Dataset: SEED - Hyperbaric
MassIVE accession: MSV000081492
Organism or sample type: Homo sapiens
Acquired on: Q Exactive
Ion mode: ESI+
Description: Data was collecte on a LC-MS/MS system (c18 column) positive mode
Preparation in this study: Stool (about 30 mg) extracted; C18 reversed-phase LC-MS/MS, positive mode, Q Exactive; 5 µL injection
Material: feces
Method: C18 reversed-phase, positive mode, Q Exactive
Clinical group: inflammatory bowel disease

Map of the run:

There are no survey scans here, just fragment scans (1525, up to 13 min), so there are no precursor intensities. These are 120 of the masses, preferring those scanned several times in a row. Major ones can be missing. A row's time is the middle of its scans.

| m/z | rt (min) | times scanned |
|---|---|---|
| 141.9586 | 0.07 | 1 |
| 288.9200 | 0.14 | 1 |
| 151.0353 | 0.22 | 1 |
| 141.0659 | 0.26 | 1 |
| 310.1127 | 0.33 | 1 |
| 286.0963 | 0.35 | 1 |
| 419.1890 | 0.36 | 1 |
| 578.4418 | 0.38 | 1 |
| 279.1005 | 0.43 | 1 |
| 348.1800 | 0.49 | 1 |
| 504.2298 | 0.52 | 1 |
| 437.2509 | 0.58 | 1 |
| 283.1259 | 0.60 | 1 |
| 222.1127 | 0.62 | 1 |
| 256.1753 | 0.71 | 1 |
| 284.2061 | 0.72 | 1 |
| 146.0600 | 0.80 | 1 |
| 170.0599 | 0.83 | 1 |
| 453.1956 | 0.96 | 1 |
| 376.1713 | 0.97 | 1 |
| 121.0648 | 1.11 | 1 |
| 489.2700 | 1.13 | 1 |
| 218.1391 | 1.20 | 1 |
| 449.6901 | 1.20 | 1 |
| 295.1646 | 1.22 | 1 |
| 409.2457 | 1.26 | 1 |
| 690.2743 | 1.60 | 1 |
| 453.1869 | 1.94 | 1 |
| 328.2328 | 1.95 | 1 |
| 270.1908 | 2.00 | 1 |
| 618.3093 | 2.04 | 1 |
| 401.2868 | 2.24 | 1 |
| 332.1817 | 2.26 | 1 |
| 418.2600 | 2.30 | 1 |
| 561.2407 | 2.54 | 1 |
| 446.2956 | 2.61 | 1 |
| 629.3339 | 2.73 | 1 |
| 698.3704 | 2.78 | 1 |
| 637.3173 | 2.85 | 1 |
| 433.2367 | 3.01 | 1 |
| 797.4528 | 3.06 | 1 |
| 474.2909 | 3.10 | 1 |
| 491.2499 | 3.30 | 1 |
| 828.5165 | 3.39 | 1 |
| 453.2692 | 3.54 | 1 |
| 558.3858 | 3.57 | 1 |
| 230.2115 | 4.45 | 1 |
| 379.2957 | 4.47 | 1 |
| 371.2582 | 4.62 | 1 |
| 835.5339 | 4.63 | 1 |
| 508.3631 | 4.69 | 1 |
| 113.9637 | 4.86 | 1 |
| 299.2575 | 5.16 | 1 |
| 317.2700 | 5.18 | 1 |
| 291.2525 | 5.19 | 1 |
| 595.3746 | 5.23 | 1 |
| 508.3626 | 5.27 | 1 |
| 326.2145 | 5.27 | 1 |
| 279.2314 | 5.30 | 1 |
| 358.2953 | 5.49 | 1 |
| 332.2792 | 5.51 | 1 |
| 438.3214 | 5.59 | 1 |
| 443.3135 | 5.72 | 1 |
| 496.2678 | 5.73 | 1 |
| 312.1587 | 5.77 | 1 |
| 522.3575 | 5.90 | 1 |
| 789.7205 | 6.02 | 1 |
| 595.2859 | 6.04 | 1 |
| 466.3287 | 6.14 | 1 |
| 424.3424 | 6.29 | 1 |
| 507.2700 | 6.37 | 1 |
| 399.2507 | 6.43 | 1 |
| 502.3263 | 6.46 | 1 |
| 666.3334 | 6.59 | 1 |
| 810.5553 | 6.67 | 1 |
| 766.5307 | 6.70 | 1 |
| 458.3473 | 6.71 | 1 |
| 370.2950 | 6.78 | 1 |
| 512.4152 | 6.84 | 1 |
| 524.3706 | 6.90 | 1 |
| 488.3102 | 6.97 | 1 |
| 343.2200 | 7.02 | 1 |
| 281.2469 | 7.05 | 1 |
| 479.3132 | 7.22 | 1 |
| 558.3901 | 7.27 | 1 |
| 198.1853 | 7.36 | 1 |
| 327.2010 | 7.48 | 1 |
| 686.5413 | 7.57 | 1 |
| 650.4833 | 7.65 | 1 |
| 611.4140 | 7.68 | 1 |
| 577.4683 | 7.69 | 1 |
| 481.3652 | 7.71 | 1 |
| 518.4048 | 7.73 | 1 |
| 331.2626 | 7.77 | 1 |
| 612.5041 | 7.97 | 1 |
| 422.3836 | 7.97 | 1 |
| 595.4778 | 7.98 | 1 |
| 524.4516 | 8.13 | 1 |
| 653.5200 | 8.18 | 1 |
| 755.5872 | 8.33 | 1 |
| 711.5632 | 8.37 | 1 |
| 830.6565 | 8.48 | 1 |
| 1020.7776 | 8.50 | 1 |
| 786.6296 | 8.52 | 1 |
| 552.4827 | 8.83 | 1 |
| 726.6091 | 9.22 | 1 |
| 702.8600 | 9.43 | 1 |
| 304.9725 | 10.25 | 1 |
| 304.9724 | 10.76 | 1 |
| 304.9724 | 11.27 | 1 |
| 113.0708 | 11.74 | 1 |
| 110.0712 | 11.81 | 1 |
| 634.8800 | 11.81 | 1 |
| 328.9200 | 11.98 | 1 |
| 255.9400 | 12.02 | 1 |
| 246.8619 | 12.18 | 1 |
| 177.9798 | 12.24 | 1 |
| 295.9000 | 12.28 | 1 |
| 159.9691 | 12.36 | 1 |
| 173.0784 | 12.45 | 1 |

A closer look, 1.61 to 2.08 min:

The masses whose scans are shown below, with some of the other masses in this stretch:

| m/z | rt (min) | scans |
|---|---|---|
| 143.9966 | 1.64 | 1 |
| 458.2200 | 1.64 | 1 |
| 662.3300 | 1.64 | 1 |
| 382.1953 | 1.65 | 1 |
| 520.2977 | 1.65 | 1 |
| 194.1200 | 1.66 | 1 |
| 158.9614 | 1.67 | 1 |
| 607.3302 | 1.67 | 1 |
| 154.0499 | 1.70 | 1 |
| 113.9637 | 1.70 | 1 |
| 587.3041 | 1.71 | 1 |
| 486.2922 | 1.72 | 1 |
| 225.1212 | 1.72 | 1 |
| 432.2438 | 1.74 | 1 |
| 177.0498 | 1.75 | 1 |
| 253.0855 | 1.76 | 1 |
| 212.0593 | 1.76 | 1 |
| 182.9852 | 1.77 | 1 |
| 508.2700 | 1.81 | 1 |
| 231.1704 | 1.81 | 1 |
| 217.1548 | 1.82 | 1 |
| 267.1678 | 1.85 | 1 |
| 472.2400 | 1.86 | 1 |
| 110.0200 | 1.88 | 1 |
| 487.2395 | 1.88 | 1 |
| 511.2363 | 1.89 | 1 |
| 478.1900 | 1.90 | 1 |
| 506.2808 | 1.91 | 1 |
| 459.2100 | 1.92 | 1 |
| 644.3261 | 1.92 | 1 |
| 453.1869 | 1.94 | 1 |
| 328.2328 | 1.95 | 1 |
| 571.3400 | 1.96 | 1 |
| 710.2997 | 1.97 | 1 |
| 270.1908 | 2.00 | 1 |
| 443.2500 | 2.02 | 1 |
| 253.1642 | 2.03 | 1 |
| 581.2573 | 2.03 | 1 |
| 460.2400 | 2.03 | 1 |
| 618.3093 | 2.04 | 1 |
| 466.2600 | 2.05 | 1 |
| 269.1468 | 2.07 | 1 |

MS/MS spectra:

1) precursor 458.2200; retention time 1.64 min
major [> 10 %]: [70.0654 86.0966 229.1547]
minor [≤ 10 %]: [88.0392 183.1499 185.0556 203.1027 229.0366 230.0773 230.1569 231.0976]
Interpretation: Low-mass fragments fit 86.0966 C5H12N+, 70.0654 C4H8N+. Often a marker: 70.0654 (proline immonium); isomers are possible.

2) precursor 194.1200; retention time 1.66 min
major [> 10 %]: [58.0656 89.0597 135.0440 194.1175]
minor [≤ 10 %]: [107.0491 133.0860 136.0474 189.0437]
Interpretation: Likely formula C11H15NO2 ([M+H]+, ion C11H16NO2+). (p = 0.84).
Peak assignments: 194.1175 = C11H16NO2+ precursor | 135.0440 = C8H7O2+ (loss of C3H9N) | 107.0491 = C7H7O+ (loss of C4H9NO) | 58.0656 = C3H8N+
Chance of each structure for C11H15NO2 [M+H]+: Butyl 4-aminobenzoate, CCCCOC(=O)c1ccc(N)cc1 (20%) | pentyl pyridine-4-carboxylate, CCCCCOC(=O)c1ccncc1 (4%) | not listed (76%)

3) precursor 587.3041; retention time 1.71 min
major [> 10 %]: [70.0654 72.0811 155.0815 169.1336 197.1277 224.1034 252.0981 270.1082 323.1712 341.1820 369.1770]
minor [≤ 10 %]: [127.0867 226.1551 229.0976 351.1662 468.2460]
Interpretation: Tentative composition C25H43N6O10+. (p = 0.53).
Peak assignments: 468.2460 = C21H34N5O7+ | 270.1082 = C11H16N3O5+ | 252.0981 = C11H14N3O4+ | 226.1551 = C11H20N3O2+ | 224.1034 = C10H14N3O3+ | 197.1277 = C10H17N2O2+ | 169.1336 = C9H17N2O+ | 155.0815 = C7H11N2O2+ | 72.0811 = C4H10N+ | 70.0654 = C4H8N+

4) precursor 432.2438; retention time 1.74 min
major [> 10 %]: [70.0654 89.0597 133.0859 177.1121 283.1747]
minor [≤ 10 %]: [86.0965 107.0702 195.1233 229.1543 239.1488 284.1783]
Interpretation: Tentative composition C17H38NO11+. (p = 0.61).
Peak assignments: 283.1747 = C12H27O7+ | 177.1121 = C8H17O4+ | 133.0859 = C6H13O3+ | 89.0597 = C4H9O2+
Chance of each structure for C17H34O11 [M+NH4]+: OCCOCCOCCOCCOCCOCCOC1OCC(O)C(O)C1O (in silico) (9%) | O=C(O)OCCOCCOCCOCCOCCOCCOCCOCCO (8%) | OCCOCCOCCOCCOCCOCCOC1OC(CO)C(O)C1O (in silico) (4%) | not listed (79%)

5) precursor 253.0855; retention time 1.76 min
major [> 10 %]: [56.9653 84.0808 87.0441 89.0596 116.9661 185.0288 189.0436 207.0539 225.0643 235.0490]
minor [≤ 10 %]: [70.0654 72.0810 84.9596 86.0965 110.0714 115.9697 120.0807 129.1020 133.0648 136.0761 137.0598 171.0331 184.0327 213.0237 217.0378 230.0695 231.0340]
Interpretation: Low-mass fragments fit 120.0807 C8H10N+, 89.0596 C4H9O2+, 87.0441 C4H7O2+, 86.0965 C5H12N+, 84.0808 C5H10N+, 70.0654 C4H8N+.

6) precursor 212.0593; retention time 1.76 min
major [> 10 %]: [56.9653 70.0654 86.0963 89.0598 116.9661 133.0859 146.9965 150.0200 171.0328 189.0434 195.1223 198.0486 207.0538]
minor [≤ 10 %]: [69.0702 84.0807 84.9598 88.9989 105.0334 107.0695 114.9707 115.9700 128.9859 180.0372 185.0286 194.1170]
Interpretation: Low-mass fragments fit 133.0859 C6H13O3+, 89.0598 C4H9O2+, 86.0963 C5H12N+, 84.0807 C5H10N+, 70.0654 C4H8N+, 69.0702 C5H9+. Often a marker: 89.0598 (polyethylene glycol unit); isomers are possible.

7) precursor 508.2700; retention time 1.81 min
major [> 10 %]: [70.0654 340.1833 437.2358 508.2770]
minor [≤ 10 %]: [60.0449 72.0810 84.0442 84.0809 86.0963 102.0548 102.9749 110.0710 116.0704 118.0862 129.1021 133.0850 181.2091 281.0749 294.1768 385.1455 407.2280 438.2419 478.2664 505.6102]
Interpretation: Low-mass fragments fit 129.1021 C6H13N2O+, 118.0862 C5H12NO2+, 116.0704 C5H10NO2+, 110.0710 C5H8N3+, 102.0548 C4H8NO2+, 86.0963 C5H12N+, 84.0809 C5H10N+, 84.0442 C4H6NO+, 72.0810 C4H10N+, 70.0654 C4H8N+, 60.0449 C2H6NO+. Often a marker: 110.0710 (histidine immonium), 86.0963 (leucine or isoleucine immonium), 84.0809 (lysine or pipecolate immonium); isomers are possible.

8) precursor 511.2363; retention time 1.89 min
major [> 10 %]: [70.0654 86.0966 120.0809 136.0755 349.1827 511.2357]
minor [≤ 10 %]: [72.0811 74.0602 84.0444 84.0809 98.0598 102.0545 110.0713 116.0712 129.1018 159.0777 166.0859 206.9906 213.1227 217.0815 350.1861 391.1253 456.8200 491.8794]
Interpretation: Precursor loses C6H10O5 to 349.1827. Low-mass fragments fit 136.0755 C8H10NO+, 120.0809 C8H10N+, 116.0712 C5H10NO2+, 110.0713 C5H8N3+, 102.0545 C4H8NO2+, 86.0966 C5H12N+, 84.0809 C5H10N+, 84.0444 C4H6NO+, 74.0602 C3H8NO+, 72.0811 C4H10N+, 70.0654 C4H8N+. Often a marker: 136.0755 (tyrosine immonium), 120.0809 (phenylalanine immonium), 86.0966 (leucine or isoleucine immonium); isomers are possible.

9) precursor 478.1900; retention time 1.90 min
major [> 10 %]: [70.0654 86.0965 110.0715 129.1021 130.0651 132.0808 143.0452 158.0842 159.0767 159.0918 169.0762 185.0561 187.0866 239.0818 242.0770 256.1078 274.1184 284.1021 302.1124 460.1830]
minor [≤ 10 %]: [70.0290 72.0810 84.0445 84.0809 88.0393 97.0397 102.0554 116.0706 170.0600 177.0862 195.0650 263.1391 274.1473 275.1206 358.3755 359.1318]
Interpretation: Tentative composition C22H26F2N5O5+. (p = 0.56).
Peak assignments: 302.1124 = C15H16N3O4+ | 284.1021 = C15H14N3O3+ | 274.1184 = C14H16N3O3+ | 256.1078 = C14H14N3O2+ | 195.0650 = C10H11O4+ | 187.0866 = C11H11N2O+ | 177.0862 = C6H13N2O4+ | 169.0762 = C11H9N2+ | 159.0918 = C10H11N2+ | 159.0767 = C6H11N2O3+ | 143.0452 = C5H7N2O3+ | 132.0808 = C9H10N+ | 130.0651 = C9H8N+ | 129.1021 = C6H13N2O+ | 116.0706 = C5H10NO2+ | 102.0554 = C4H8NO2+ | 97.0397 = C4H5N2O+ | 88.0393 = C3H6NO2+ | 86.0965 = C5H12N+ | 84.0809 = C5H10N+ | 84.0445 = C4H6NO+ | 72.0810 = C4H10N+ | 70.0654 = C4H8N+ | 70.0290 = C3H4NO+
Chance of each structure for C22H25F2N5O5 [M+H]+: CC(=O)NC(Cc1c[nH]c2ccccc12)C(=O)NC(CCC(=O)C=[N+]=[N-])C(=O)OC(CF)CF (14%) | not listed (86%)

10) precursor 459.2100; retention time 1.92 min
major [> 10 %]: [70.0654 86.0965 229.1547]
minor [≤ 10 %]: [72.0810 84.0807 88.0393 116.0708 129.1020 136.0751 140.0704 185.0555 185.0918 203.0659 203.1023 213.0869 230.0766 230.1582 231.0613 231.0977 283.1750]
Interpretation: Low-mass fragments fit 116.0708 C5H10NO2+, 86.0965 C5H12N+, 72.0810 C4H10N+, 70.0654 C4H8N+. Often a marker: 86.0965 (leucine or isoleucine immonium), 70.0654 (proline immonium); isomers are possible.

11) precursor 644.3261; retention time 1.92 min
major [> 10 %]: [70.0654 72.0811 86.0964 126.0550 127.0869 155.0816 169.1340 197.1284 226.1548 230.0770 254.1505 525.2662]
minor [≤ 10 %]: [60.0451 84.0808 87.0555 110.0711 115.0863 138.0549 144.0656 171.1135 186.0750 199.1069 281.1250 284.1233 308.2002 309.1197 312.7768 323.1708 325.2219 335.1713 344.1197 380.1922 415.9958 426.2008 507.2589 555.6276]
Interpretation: Low-mass fragments fit 169.1340 C9H17N2O+, 155.0816 C7H11N2O2+, 144.0656 C6H10NO3+, 138.0549 C7H8NO2+, 127.0869 C6H11N2O+, 126.0550 C6H8NO2+, 87.0555 C3H7N2O+, 86.0964 C5H12N+, 72.0811 C4H10N+, 70.0654 C4H8N+. Often a marker: 86.0964 (leucine or isoleucine immonium), 70.0654 (proline immonium); isomers are possible.

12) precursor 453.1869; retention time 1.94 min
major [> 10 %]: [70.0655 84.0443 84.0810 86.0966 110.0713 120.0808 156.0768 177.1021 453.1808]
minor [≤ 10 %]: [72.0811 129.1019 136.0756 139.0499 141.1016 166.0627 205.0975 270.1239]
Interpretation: Ion formula C22H25N6O5+; adduct and structure open. (p = 0.92).
Peak assignments: 270.1239 = C15H16N3O2+ | 177.1021 = C10H13N2O+ | 156.0768 = C6H10N3O2+ | 136.0756 = C8H10NO+ | 129.1019 = C6H13N2O+ | 120.0808 = C8H10N+ | 110.0713 = C5H8N3+ | 86.0966 = C5H12N+ | 84.0810 = C5H10N+ | 84.0443 = C4H6NO+ | 70.0655 = C4H8N+
Chance of each structure: NC(CCC(=O)O)C(=O)NC(Cc1c[nH]c2ccccc12)C(=O)NC(Cc1cnc[nH]1)C(=O)O as [M+H-H2O]+ (20%) | O=C1CCC(C(=O)NC(Cc2c[nH]c3ccccc23)C(=O)NC(Cc2cnc[nH]2)C(=O)O)N1 as [M+H]+ (in silico) (12%) | not listed (68%)

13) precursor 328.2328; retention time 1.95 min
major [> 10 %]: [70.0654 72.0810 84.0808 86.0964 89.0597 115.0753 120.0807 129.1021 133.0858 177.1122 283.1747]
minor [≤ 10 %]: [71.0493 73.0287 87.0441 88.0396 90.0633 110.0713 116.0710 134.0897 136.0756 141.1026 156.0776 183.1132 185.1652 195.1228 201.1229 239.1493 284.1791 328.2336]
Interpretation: Precursor loses C2H7N to 283.1747. Low-mass fragments fit 129.1021 C6H13N2O+, 120.0807 C8H10N+, 116.0710 C5H10NO2+, 115.0753 C6H11O2+, 110.0713 C5H8N3+, 89.0597 C4H9O2+, 88.0396 C3H6NO2+, 87.0441 C4H7O2+, 86.0964 C5H12N+, 84.0808 C5H10N+, 73.0287 C3H5O2+, 72.0810 C4H10N+, 71.0493 C4H7O+, 70.0654 C4H8N+. Often a marker: 89.0597 (polyethylene glycol unit), 86.0964 (leucine or isoleucine immonium), 84.0808 (lysine or pipecolate immonium); isomers are possible.

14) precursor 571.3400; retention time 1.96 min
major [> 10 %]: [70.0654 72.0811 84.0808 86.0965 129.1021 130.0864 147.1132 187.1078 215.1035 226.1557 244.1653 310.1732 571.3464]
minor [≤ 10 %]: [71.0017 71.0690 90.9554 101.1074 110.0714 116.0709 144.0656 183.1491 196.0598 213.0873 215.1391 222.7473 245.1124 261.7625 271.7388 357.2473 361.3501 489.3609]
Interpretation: Low-mass fragments fit 147.1132 C6H15N2O2+, 130.0864 C6H12NO2+, 129.1021 C6H13N2O+, 116.0709 C5H10NO2+, 110.0714 C5H8N3+, 101.1074 C5H13N2+, 86.0965 C5H12N+, 84.0808 C5H10N+, 72.0811 C4H10N+, 70.0654 C4H8N+. Often a marker: 86.0965 (leucine or isoleucine immonium), 84.0808 (lysine or pipecolate immonium), 70.0654 (proline immonium); isomers are possible.

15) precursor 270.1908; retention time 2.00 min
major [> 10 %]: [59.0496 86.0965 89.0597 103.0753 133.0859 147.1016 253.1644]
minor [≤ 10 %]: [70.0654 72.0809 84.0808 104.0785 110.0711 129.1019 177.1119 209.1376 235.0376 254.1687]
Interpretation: 2,5,8,11,14-Pentaoxahexadecan-16-ol, COCCOCCOCCOCCOCCO; C11H24O6, [M+NH4]+. No standard was run. (p = 0.90). Likely class: Organooxygen compounds.
Peak assignments: 253.1644 = C11H25O6+ (loss of NH3) | 177.1119 = C8H17O4+ | 147.1016 = C7H15O3+ from *CCOCCOCCOC | 133.0859 = C6H13O3+ | 103.0753 = C5H11O2+ from *CCOCCOC | 89.0597 = C4H9O2+ | 59.0496 = C3H7O+
Chance of each structure for C11H24O6 [M+NH4]+: 2,5,8,11,14-Pentaoxahexadecan-16-ol, COCCOCCOCCOCCOCCO (90%) | not listed (10%)

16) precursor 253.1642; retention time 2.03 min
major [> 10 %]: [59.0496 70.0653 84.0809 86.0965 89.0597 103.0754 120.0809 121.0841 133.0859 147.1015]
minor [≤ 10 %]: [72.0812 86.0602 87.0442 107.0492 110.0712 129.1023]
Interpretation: Elutes with scan 15, and together they fit one molecule, C11H24O6, as [M+NH4]+ there and [M+H]+ here. Going by this scan only: Low-mass fragments fit 147.1015 C7H15O3+, 133.0859 C6H13O3+, 129.1023 C6H13N2O+, 120.0809 C8H10N+, 110.0712 C5H8N3+, 103.0754 C5H11O2+, 89.0597 C4H9O2+, 86.0965 C5H12N+, 86.0602 C4H8NO+, 84.0809 C5H10N+, 70.0653 C4H8N+, 59.0496 C3H7O+. Often a marker: 133.0859 (polyethylene glycol unit), 120.0809 (phenylalanine immonium), 89.0597 (polyethylene glycol unit); isomers are possible.

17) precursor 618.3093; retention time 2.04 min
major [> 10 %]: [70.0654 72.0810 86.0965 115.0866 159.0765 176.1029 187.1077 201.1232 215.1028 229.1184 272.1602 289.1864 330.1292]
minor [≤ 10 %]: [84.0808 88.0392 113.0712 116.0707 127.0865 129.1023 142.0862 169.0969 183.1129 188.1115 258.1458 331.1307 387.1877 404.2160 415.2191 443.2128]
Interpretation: Likely formula C25H43N7O11 ([M+H]+, ion C25H44N7O11+). (p = 0.86).
Peak assignments: 443.2128 = C19H31N4O8+ | 289.1864 = C12H25N4O4+ | 272.1602 = C12H22N3O4+ | 229.1184 = C10H17N2O4+ | 215.1028 = C9H15N2O4+ | 201.1232 = C9H17N2O3+ | 187.1077 = C8H15N2O3+ | 183.1129 = C9H15N2O2+ | 176.1029 = C6H14N3O3+ | 159.0765 = C6H11N2O3+ | 142.0862 = C7H12NO2+ | 129.1023 = C6H13N2O+ | 127.0865 = C6H11N2O+ | 115.0866 = C5H11N2O+ | 113.0712 = C5H9N2O+ | 88.0392 = C3H6NO2+ | 86.0965 = C5H12N+ | 84.0808 = C5H10N+ | 72.0810 = C4H10N+ | 70.0654 = C4H8N+
Chance of each structure for C25H43N7O11 [M+H]+: CCC(C)C(NC(=O)C(CC(=O)O)NC(=O)C(NC(=O)C(N)CC(=O)O)C(C)C)C(=O)NC(CCCNC(N)=O)C(=O)O (in silico) (11%) | not listed (89%)

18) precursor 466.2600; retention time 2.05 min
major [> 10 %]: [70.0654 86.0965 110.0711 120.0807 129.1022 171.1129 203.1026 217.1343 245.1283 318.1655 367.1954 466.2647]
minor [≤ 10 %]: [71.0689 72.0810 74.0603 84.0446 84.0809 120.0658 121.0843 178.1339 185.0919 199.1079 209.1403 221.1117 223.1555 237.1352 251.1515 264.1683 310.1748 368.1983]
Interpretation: Low-mass fragments fit 171.1129 C8H15N2O2+, 129.1022 C6H13N2O+, 120.0807 C8H10N+, 120.0658 C4H10NO3+, 110.0711 C5H8N3+, 86.0965 C5H12N+, 84.0809 C5H10N+, 74.0603 C3H8NO+, 72.0810 C4H10N+, 70.0654 C4H8N+. Often a marker: 120.0807 (phenylalanine immonium), 70.0654 (proline immonium); isomers are possible.

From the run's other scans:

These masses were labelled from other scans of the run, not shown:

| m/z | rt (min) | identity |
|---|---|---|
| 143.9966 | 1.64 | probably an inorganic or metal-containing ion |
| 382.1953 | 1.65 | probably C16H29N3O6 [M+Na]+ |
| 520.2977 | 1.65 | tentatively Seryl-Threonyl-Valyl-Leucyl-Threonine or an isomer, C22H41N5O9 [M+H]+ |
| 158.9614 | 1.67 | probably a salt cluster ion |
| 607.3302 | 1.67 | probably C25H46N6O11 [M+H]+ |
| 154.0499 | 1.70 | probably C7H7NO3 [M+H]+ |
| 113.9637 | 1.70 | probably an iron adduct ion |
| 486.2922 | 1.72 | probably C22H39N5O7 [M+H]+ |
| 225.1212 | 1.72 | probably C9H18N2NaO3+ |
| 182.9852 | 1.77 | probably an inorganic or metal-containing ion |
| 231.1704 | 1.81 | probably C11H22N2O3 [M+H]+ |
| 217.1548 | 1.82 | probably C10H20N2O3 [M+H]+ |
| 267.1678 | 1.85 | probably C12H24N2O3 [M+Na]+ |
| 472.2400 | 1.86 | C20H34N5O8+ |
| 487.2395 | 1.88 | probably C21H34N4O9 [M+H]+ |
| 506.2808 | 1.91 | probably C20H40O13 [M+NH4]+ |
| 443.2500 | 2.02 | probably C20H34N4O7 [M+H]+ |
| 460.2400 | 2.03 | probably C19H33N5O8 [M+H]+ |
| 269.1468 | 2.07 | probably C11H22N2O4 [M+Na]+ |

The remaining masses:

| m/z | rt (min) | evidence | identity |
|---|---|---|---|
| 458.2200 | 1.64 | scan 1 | unknown |
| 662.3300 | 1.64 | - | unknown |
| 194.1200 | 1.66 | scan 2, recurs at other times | probably C11H15NO2 [M+H]+ (perhaps background, or a peak's tail) |
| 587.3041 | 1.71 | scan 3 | tentatively C25H43N6O10+ |
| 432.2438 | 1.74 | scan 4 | tentatively C17H38NO11+ |
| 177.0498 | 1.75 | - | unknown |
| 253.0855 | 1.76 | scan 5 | unknown |
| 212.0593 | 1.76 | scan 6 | unknown |
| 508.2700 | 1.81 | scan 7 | unknown |
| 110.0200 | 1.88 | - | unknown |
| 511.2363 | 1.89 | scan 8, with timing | probably [M+Na]+ of the molecule that gives 506.2808 (C20H40O13) |
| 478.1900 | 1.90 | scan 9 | tentatively C22H26F2N5O5+ |
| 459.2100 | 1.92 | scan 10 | unknown |
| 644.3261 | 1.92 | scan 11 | unknown |
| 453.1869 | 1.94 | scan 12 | C22H25N6O5+ |
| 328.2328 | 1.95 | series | probably a PEG-type polymer or detergent, one of a series with steps of C2H4O |
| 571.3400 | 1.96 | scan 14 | unknown |
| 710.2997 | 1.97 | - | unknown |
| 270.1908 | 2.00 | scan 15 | 2,5,8,11,14-Pentaoxahexadecan-16-ol, C11H24O6 [M+NH4]+, usually a lab contaminant |
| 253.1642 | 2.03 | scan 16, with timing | probably [M+H]+ of the molecule that gives 270.1908 (2,5,8,11,14-Pentaoxahexadecan-16-ol), usually a lab contaminant |
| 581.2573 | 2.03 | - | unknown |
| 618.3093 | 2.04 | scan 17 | probably C25H43N7O11 [M+H]+ |
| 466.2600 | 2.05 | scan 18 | unknown |

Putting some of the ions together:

- At 1.91 min, 2 masses probably come from one molecule, C20H40O13: 506.2808 [M+NH4]+ and 511.2363 [M+Na]+.
- At 2.00 min, 2 masses probably come from one molecule, 2,5,8,11,14-Pentaoxahexadecan-16-ol (C11H24O6), usually a lab contaminant: 270.1908 [M+NH4]+ and 253.1642 [M+H]+.